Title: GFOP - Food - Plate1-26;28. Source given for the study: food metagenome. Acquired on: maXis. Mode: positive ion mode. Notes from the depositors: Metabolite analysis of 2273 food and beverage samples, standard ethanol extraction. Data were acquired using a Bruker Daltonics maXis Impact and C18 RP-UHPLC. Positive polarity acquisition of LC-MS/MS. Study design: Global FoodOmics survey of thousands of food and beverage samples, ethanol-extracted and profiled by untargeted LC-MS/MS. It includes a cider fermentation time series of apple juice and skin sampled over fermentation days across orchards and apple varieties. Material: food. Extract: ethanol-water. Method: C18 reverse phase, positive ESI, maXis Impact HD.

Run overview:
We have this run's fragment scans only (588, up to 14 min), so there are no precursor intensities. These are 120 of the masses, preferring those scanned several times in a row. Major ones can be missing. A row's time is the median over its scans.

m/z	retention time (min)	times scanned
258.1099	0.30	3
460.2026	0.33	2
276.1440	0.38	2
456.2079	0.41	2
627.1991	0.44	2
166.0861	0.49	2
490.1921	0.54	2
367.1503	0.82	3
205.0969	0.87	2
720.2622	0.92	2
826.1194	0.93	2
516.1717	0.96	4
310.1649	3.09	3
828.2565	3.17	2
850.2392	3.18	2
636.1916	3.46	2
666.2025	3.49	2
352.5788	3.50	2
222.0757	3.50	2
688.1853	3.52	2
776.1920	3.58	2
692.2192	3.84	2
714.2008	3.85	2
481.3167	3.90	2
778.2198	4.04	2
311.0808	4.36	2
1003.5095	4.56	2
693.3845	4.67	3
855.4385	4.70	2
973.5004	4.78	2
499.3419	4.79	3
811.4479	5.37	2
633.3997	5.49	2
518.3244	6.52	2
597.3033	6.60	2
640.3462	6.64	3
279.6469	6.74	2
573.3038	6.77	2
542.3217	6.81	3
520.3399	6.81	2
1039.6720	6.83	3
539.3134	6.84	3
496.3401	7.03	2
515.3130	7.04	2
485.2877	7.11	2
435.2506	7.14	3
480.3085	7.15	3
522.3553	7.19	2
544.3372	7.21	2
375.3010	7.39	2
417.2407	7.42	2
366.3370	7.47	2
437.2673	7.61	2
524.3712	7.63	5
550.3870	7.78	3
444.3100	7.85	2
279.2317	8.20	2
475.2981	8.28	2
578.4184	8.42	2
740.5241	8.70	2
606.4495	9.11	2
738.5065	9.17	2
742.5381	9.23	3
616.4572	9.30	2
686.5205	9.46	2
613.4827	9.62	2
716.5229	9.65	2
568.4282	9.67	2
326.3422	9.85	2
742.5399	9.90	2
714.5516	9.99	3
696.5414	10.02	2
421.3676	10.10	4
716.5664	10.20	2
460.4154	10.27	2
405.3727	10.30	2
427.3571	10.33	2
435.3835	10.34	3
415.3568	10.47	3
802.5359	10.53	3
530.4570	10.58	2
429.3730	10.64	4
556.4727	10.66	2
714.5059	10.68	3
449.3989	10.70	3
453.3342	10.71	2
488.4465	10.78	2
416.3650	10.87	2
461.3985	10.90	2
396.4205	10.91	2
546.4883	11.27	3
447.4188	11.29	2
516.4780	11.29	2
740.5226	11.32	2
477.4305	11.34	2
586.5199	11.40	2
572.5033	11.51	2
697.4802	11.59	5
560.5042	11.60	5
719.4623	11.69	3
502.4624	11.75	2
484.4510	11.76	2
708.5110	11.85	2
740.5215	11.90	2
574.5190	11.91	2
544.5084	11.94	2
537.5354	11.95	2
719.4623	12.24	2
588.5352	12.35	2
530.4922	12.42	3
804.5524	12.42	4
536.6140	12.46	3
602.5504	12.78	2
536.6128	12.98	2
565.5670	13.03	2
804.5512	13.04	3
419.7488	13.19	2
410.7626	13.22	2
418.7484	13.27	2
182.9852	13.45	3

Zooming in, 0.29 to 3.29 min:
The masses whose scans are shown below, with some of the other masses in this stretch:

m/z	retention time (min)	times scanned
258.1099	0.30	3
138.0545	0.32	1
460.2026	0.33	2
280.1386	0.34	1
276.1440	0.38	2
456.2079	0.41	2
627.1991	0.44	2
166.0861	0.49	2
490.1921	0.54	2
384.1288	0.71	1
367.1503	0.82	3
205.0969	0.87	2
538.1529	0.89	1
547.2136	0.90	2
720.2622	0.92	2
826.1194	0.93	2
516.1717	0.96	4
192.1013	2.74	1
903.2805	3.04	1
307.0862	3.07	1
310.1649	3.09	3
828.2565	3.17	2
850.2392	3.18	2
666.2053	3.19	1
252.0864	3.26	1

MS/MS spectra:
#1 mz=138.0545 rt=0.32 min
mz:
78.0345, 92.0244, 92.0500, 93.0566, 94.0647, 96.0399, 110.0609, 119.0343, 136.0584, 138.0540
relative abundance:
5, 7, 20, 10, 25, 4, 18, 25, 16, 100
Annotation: Composition C7H8NO2+; not identified further. This scan alone may not settle the call.

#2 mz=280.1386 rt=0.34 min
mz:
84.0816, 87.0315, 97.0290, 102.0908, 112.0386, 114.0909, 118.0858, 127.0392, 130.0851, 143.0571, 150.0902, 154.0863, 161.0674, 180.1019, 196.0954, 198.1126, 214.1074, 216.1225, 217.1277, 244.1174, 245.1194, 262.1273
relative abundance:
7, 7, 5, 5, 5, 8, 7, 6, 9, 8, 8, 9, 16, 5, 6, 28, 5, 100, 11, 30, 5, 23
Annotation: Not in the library, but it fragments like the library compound (CC(C)(C)C(N)C(=O)OCC(=O)C(O)C(O)C(O)CO) offset by -14.0157 = -CH2. Ion C11H22NO7+, neutral C11H21NO7. The formula is firmer than the structure.
Assigned peaks: 262.1273 C11H20NO6+ (loss of H2O) | 244.1174 C11H18NO5+ (loss of 2 H2O) | 216.1225 C10H18NO4+ (loss of CH2O2 + H2O) | 198.1126 C10H16NO3+ | 154.0863 C8H12NO2+ | 150.0902 C9H12NO+ | 118.0858 C5H12NO2+ (loss of C6H10O5) | 114.0909 C6H12NO+ (loss of C5H10O6) | 102.0908 C5H12NO+ (loss of C6H10O6) | 97.0290 C5H5O2+ | 84.0816 C5H10N+ (loss of C6H12O7)

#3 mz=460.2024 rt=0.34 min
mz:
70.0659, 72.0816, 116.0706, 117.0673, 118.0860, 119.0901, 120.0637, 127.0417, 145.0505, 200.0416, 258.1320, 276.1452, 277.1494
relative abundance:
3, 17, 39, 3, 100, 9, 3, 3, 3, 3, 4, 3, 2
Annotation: Low-mass fragments fit 118.0860 C5H12NO2+, 116.0706 C5H10NO2+.

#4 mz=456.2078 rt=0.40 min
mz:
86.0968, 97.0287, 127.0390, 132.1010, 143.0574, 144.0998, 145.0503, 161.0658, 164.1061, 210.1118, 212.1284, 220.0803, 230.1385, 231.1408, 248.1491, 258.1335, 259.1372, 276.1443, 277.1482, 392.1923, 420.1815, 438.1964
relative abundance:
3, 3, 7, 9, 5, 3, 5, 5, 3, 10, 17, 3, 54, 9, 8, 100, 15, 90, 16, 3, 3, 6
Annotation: C18H34NO12+; most likely C18H33NO12 as [M+H]+. No structure assigned. (p = 0.98).
Chance of each structure for C18H33NO12 [M+H]+: CC(C)CC(NCC1(O)OCC(O)C(OC2OC(CO)C(O)C(O)C2O)C1O)C(=O)O: 23% | CC(C)CC(NCC1(O)OC(CO)C(OC2OC(CO)C(O)C(O)C2O)C1O)C(=O)O: 13% | none of these: 64%
Assigned peaks: 438.1964 C18H32NO11+ (loss of H2O) | 276.1443 C12H22NO6+ (loss of C6H12O6) | 258.1335 C12H20NO5+ (loss of C6H14O7) | 248.1491 C11H22NO5+ | 230.1385 C11H20NO4+ | 212.1284 C11H18NO3+ | 210.1118 C11H16NO3+ | 145.0503 C6H9O4+ | 132.1010 C6H14NO2+ | 127.0390 C6H7O3+

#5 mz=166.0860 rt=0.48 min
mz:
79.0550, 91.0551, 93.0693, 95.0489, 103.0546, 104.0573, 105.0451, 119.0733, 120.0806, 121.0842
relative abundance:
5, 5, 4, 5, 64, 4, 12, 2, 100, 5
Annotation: [M+H]+ of Phenylalanine (C9H11NO2); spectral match. NC(Cc1ccccc1)C(=O)O.
Assigned peaks: 120.0806 C8H10N+ phenylalanine immonium | 103.0546 C8H7+ (loss of CH5NO2) | 95.0489 C6H7O+ (loss of C3H5NO) | 93.0693 C7H9+ (*Cc1ccccc1) | 91.0551 C7H7+ benzyl/tropylium | 79.0550 C6H7+ (*c1ccccc1)

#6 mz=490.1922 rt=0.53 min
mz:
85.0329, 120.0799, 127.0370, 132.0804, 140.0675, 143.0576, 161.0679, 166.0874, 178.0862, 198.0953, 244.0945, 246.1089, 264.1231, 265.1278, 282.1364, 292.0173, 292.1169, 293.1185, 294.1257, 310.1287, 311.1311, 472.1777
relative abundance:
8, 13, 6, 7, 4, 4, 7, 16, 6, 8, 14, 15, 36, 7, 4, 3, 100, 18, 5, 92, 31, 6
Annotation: C21H32NO12+; most likely C21H31NO12 as [M+H]+. No structure assigned. (p = 0.98). Likely class: Carboxylic acids and derivatives.
Chance of each structure for C21H31NO12 [M+H]+: O=C(O)C(Cc1ccccc1)NCC1(O)OCC(O)C(OC2OC(CO)C(O)C(O)C2O)C1O: 24% | O=C(O)C(Cc1ccccc1)NCC1(O)OC(CO)C(OC2OC(CO)C(O)C(O)C2O)C1O (in silico): 6% | none of these: 70%
Assigned peaks: 310.1287 C15H20NO6+ (loss of C6H12O6) | 292.1169 C15H18NO5+ (loss of C6H14O7) | 264.1231 C14H18NO4+ | 244.0945 C11H16O6+• | 178.0862 C10H12NO2+ | 132.0804 C9H10N+ | 120.0799 C8H10N+

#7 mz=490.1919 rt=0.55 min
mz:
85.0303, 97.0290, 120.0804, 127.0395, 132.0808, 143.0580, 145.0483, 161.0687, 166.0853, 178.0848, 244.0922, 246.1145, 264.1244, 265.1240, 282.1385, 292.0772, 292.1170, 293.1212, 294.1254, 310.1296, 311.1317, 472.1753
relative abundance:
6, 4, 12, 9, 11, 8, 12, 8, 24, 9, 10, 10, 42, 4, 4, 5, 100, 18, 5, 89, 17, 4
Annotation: C21H32NO12+; most likely C21H31NO12 as [M+H]+. No structure assigned.

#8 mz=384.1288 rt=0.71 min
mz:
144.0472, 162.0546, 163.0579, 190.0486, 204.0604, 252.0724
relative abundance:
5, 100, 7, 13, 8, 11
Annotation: C17H22NO9+; most likely C17H21NO9 as [M+H]+. No structure assigned. This scan alone may not settle the call. (p = 0.74).
Assigned peaks: 162.0546 C9H8NO2+

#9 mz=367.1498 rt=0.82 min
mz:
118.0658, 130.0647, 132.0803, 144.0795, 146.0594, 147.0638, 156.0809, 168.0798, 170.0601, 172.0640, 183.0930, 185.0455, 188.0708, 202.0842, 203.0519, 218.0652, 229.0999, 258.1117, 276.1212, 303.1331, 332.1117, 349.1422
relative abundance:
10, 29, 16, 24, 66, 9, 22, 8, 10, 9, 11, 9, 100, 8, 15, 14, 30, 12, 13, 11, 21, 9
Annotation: Tentative: 1-beta-D-Glucopyranosyl-L-tryptophan (C17H22N2O7, [M+H]+), C1(O)C(O)C(CO)OC(n2cc(CC(N)C(=O)O)c3ccccc32)C1O, or a close isomer. (Nucleoside and nucleotide analogues).
Assigned peaks: 332.1117 C17H18NO6+ (loss of H2O + NH3) | 303.1331 C16H19N2O4+ (loss of CH2O2 + H2O) | 258.1117 C15H16NO3+ (loss of C2H7NO4) | 218.0652 C8H12NO6+ (loss of C9H11NO) | 188.0708 C11H10NO2+ (loss of C6H13NO5) | 170.0601 C11H8NO+ (loss of C6H15NO6) | 168.0798 C12H10N+ (loss of C5H13NO7) | 156.0809 C11H10N+ | 146.0594 C9H8NO+ | 132.0803 C9H10N+ | 130.0647 C9H8N+ | 118.0658 C8H8N+

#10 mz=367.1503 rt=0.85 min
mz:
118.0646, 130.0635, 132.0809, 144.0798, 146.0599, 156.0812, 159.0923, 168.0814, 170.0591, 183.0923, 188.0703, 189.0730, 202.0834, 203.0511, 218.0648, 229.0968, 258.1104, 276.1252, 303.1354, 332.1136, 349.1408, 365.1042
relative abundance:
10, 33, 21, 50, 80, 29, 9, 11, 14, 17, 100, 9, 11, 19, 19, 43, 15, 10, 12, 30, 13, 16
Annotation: [M+H]+ of C17H22N2O7, probably 1-beta-D-Glucopyranosyl-L-tryptophan, NC(Cc1cn(C2OC(CO)C(O)C(O)C2O)c2ccccc12)C(=O)O. (p = 0.71). Likely class: Nucleoside and nucleotide analogues.
Chance of each structure for C17H22N2O7 [M+H]+: 1-beta-D-Glucopyranosyl-L-tryptophan, NC(Cc1cn(C2OC(CO)C(O)C(O)C2O)c2ccccc12)C(=O)O: 71% | Tryptophan 2-C-mannoside, NC(Cc1c(C2OC(CO)C(O)C(O)C2O)[nH]c2ccccc12)C(=O)O: 9% | none of these: 20%
Assigned peaks: 332.1136 C17H18NO6+ (loss of H2O + NH3) | 258.1104 C12H18O6+• | 229.0968 C13H13N2O2+ (loss of C4H10O5) | 218.0648 C8H12NO6+ (loss of C9H11NO) | 188.0703 C11H10NO2+ (loss of C6H13NO5) | 183.0923 C12H11N2+ (loss of C5H12O7) | 170.0591 C11H8NO+ (loss of C6H15NO6) | 168.0814 C12H10N+ (loss of C5H13NO7) | 159.0923 C10H11N2+ tryptophan immonium | 156.0812 C11H10N+ | 146.0599 C9H8NO+ | 144.0798 C10H10N+ | 132.0809 C9H10N+ | 118.0646 C8H8N+

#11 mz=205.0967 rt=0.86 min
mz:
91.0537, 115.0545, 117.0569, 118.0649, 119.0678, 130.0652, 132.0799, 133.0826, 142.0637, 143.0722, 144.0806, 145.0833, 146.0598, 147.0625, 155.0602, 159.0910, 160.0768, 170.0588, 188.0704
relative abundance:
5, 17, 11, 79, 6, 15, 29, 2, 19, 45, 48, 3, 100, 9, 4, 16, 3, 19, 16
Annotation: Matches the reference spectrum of Tryptophan. Formula C11H12N2O2, ion [M+H]+, structure NC(Cc1c[nH]c2ccccc12)C(=O)O.
Assigned peaks: 188.0704 C11H10NO2+ (loss of NH3) | 159.0910 C10H11N2+ tryptophan immonium | 146.0598 C9H8NO+ (loss of C2H5NO) | 144.0806 C10H10N+ (loss of CH3NO2) | 143.0722 C10H9N+• | 132.0799 C9H10N+ (*Cc1c[nH]c2ccccc12) | 130.0652 C9H8N+ indolylmethyl (quinolinium) | 118.0649 C8H8N+ (*c1c[nH]c2ccccc12) | 117.0569 C8H7N+• | 115.0545 C9H7+ (loss of C2H6N2O2) | 91.0537 C7H7+ (loss of C4H6N2O2)

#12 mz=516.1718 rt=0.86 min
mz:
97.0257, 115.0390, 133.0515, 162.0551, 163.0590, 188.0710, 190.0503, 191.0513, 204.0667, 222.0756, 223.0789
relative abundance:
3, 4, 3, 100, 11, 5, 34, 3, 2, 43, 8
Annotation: Composition C22H30NO13+; not identified further. (p = 0.98).
Assigned peaks: 222.0756 C11H12NO4+ | 190.0503 C10H8NO3+ | 188.0710 C11H10NO2+ | 162.0551 C9H8NO2+

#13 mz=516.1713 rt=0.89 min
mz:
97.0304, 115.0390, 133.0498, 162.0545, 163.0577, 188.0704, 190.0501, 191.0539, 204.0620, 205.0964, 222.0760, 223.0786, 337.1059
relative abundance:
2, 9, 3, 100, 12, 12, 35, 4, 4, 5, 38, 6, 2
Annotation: Composition C22H30NO13+; not identified further. (p = 0.98).
Assigned peaks: 222.0760 C11H12NO4+ | 190.0501 C10H8NO3+ | 188.0704 C11H10NO2+ | 162.0545 C9H8NO2+ | 115.0390 C5H7O3+

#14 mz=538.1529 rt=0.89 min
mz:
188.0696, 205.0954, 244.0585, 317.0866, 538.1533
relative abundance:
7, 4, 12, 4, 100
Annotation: C22H29NNaO13+; most likely C22H29NO13 as [M+Na]+. No structure assigned. This scan alone may not settle the call. (p = 0.79).
Assigned peaks: 538.1533 C22H29NNaO13+ (precursor) | 317.0866 C13H17O9+ | 244.0585 C11H11NNaO4+ | 188.0696 C11H10NO2+

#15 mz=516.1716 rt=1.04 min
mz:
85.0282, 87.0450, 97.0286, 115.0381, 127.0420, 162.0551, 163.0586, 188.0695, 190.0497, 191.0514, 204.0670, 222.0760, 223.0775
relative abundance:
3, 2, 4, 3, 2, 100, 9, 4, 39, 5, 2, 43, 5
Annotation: Appears at about the same time as scan 14, and the two masses fit one molecule, C22H29NO13, as [M+Na]+ there and [M+H]+ here. That would make the ion C22H30NO13+.
Assigned peaks: 222.0760 C11H12NO4+ | 190.0497 C10H8NO3+ | 188.0695 C11H10NO2+ | 162.0551 C9H8NO2+ | 97.0286 C5H5O2+

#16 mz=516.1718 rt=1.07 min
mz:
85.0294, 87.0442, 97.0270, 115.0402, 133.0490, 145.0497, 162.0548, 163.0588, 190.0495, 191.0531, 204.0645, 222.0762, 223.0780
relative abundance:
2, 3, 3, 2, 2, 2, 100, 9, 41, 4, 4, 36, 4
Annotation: Elutes with scan 14, and together they fit one molecule, C22H29NO13, as [M+Na]+ there and [M+H]+ here. So this ion is probably C22H30NO13+.
Assigned peaks: 222.0762 C11H12NO4+ | 190.0495 C10H8NO3+ | 162.0548 C9H8NO2+

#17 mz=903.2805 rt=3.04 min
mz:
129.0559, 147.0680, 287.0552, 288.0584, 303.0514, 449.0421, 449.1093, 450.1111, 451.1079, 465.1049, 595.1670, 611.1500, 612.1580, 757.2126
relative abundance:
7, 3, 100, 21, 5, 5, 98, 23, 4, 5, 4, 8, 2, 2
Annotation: C39H50O24, [M+H]+, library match (level 2). SMILES CC1OC(OCC2OC(Oc3c(-c4ccc(O)cc4)oc4cc(OC5OC(CO)C(O)C(O)C5OC5OC(C)C(O)C(O)C5O)cc(O)c4c3=O)C(O)C(O)C2O)C(O)C(O)C1O Stereochemistry is not determined. Class: Flavonoids.
Assigned peaks: 595.1670 C27H31O15+ | 287.0552 C15H11O6+

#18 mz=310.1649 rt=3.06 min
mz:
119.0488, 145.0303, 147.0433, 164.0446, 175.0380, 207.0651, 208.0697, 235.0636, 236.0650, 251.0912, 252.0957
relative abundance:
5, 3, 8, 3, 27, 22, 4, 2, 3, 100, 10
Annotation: [M]+, C16H24NO5, COc1cc(C=CC(=O)OCC[N+](C)(C)C)cc(OC)c1O, Sinapine [level 2]. Compound class: Phenylpropanoids and polyketides / Cinnamic acids and derivatives.
Assigned peaks: 251.0912 C13H15O5+ (*CCOC(=O)C=Cc1cc(OC)c(O)c(OC)c1) | 207.0651 C11H11O4+ (*C(=O)C=Cc1cc(OC)c(O)c(OC)c1) | 147.0433 C9H7O2+ coumaroyl acylium | 119.0488 C8H7O+ (loss of C8H17NO4)

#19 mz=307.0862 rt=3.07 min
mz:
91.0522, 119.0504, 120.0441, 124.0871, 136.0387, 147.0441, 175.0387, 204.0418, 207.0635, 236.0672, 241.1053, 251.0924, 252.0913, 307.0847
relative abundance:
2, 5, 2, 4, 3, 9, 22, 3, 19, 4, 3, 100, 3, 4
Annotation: Reads as metal adduct ion. (p = 0.59)

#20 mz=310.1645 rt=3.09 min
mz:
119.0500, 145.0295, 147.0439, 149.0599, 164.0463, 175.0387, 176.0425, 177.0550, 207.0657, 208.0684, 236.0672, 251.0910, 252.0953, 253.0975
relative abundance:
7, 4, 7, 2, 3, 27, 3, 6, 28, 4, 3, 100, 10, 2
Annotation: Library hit: Sinapine; C16H24NO5; [M]+; COc1cc(C=CC(=O)OCC[N+](C)(C)C)cc(OC)c1O.
Assigned peaks: 251.0910 C13H15O5+ (*CCOC(=O)C=Cc1cc(OC)c(O)c(OC)c1) | 207.0657 C11H11O4+ (*C(=O)C=Cc1cc(OC)c(O)c(OC)c1) | 147.0439 C9H7O2+ coumaroyl acylium | 119.0500 C8H7O+ (loss of C8H17NO4)

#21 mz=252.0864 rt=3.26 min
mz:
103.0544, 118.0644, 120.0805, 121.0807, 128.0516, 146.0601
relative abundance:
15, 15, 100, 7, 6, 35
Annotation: Tentatively n-carboxyacetyl-d-phenylalanine, O=C(O)CC(=O)NC(Cc1ccccc1)C(=O)O (C12H13NO5, [M+H]+). (p = 0.52).
Chance of each structure for C12H13NO5 [M+H]+: n-carboxyacetyl-d-phenylalanine, O=C(O)CC(=O)NC(Cc1ccccc1)C(=O)O: 52% | none of these: 48%
Assigned peaks: 146.0601 C9H8NO+ (loss of C3H6O4) | 120.0805 C8H10N+ (loss of C4H4O5) | 118.0644 C8H8N+ (loss of C4H6O5) | 103.0544 C8H7+ (loss of C4H7NO5)

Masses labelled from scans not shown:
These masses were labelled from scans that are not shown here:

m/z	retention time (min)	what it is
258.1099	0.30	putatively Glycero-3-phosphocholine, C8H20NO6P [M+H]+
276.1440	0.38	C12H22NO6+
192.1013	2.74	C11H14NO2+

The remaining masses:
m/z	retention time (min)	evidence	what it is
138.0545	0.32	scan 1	probably C7H8NO2+
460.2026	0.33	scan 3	unlabelled
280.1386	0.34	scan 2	C11H22NO7+
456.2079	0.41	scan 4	probably C18H33NO12 [M+H]+
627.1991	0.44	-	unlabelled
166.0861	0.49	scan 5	putatively Phenylalanine, C9H11NO2 [M+H]+
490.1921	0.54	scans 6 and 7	probably C21H31NO12 [M+H]+
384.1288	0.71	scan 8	probably C17H21NO9 [M+H]+
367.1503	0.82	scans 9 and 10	likely 1-beta-D-Glucopyranosyl-L-tryptophan, C17H22N2O7 [M+H]+
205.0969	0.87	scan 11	putatively Tryptophan, C11H12N2O2 [M+H]+
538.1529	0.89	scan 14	probably C22H29NO13 [M+Na]+
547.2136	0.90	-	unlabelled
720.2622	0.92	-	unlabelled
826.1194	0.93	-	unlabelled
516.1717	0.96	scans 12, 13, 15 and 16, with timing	probably [M+H]+ of the molecule that gives 538.1529 (C22H29NO13)
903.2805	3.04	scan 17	putatively CC1OC(OCC2OC(Oc3c(-c4ccc(O)cc4)oc4cc(OC5OC(CO)C(O)C(O)C5OC5OC(C)C(O)C(O)C5O)cc(O)c4c3=O)C(O)C(O)C2O)C(O)C(O)C1O or an isomer, C39H50O24 [M+H]+
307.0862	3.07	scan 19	probably a metal adduct ion
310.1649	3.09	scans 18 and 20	putatively Sinapine, C16H24NO5 [M]+
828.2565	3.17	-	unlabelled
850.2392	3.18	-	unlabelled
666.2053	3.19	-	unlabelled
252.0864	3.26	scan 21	tentatively n-carboxyacetyl-d-phenylalanine, C12H13NO5 [M+H]+

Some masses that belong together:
- At 0.89 min, 2 masses probably come from one molecule, C22H29NO13: 538.1529 [M+Na]+ and 516.1717 [M+H]+.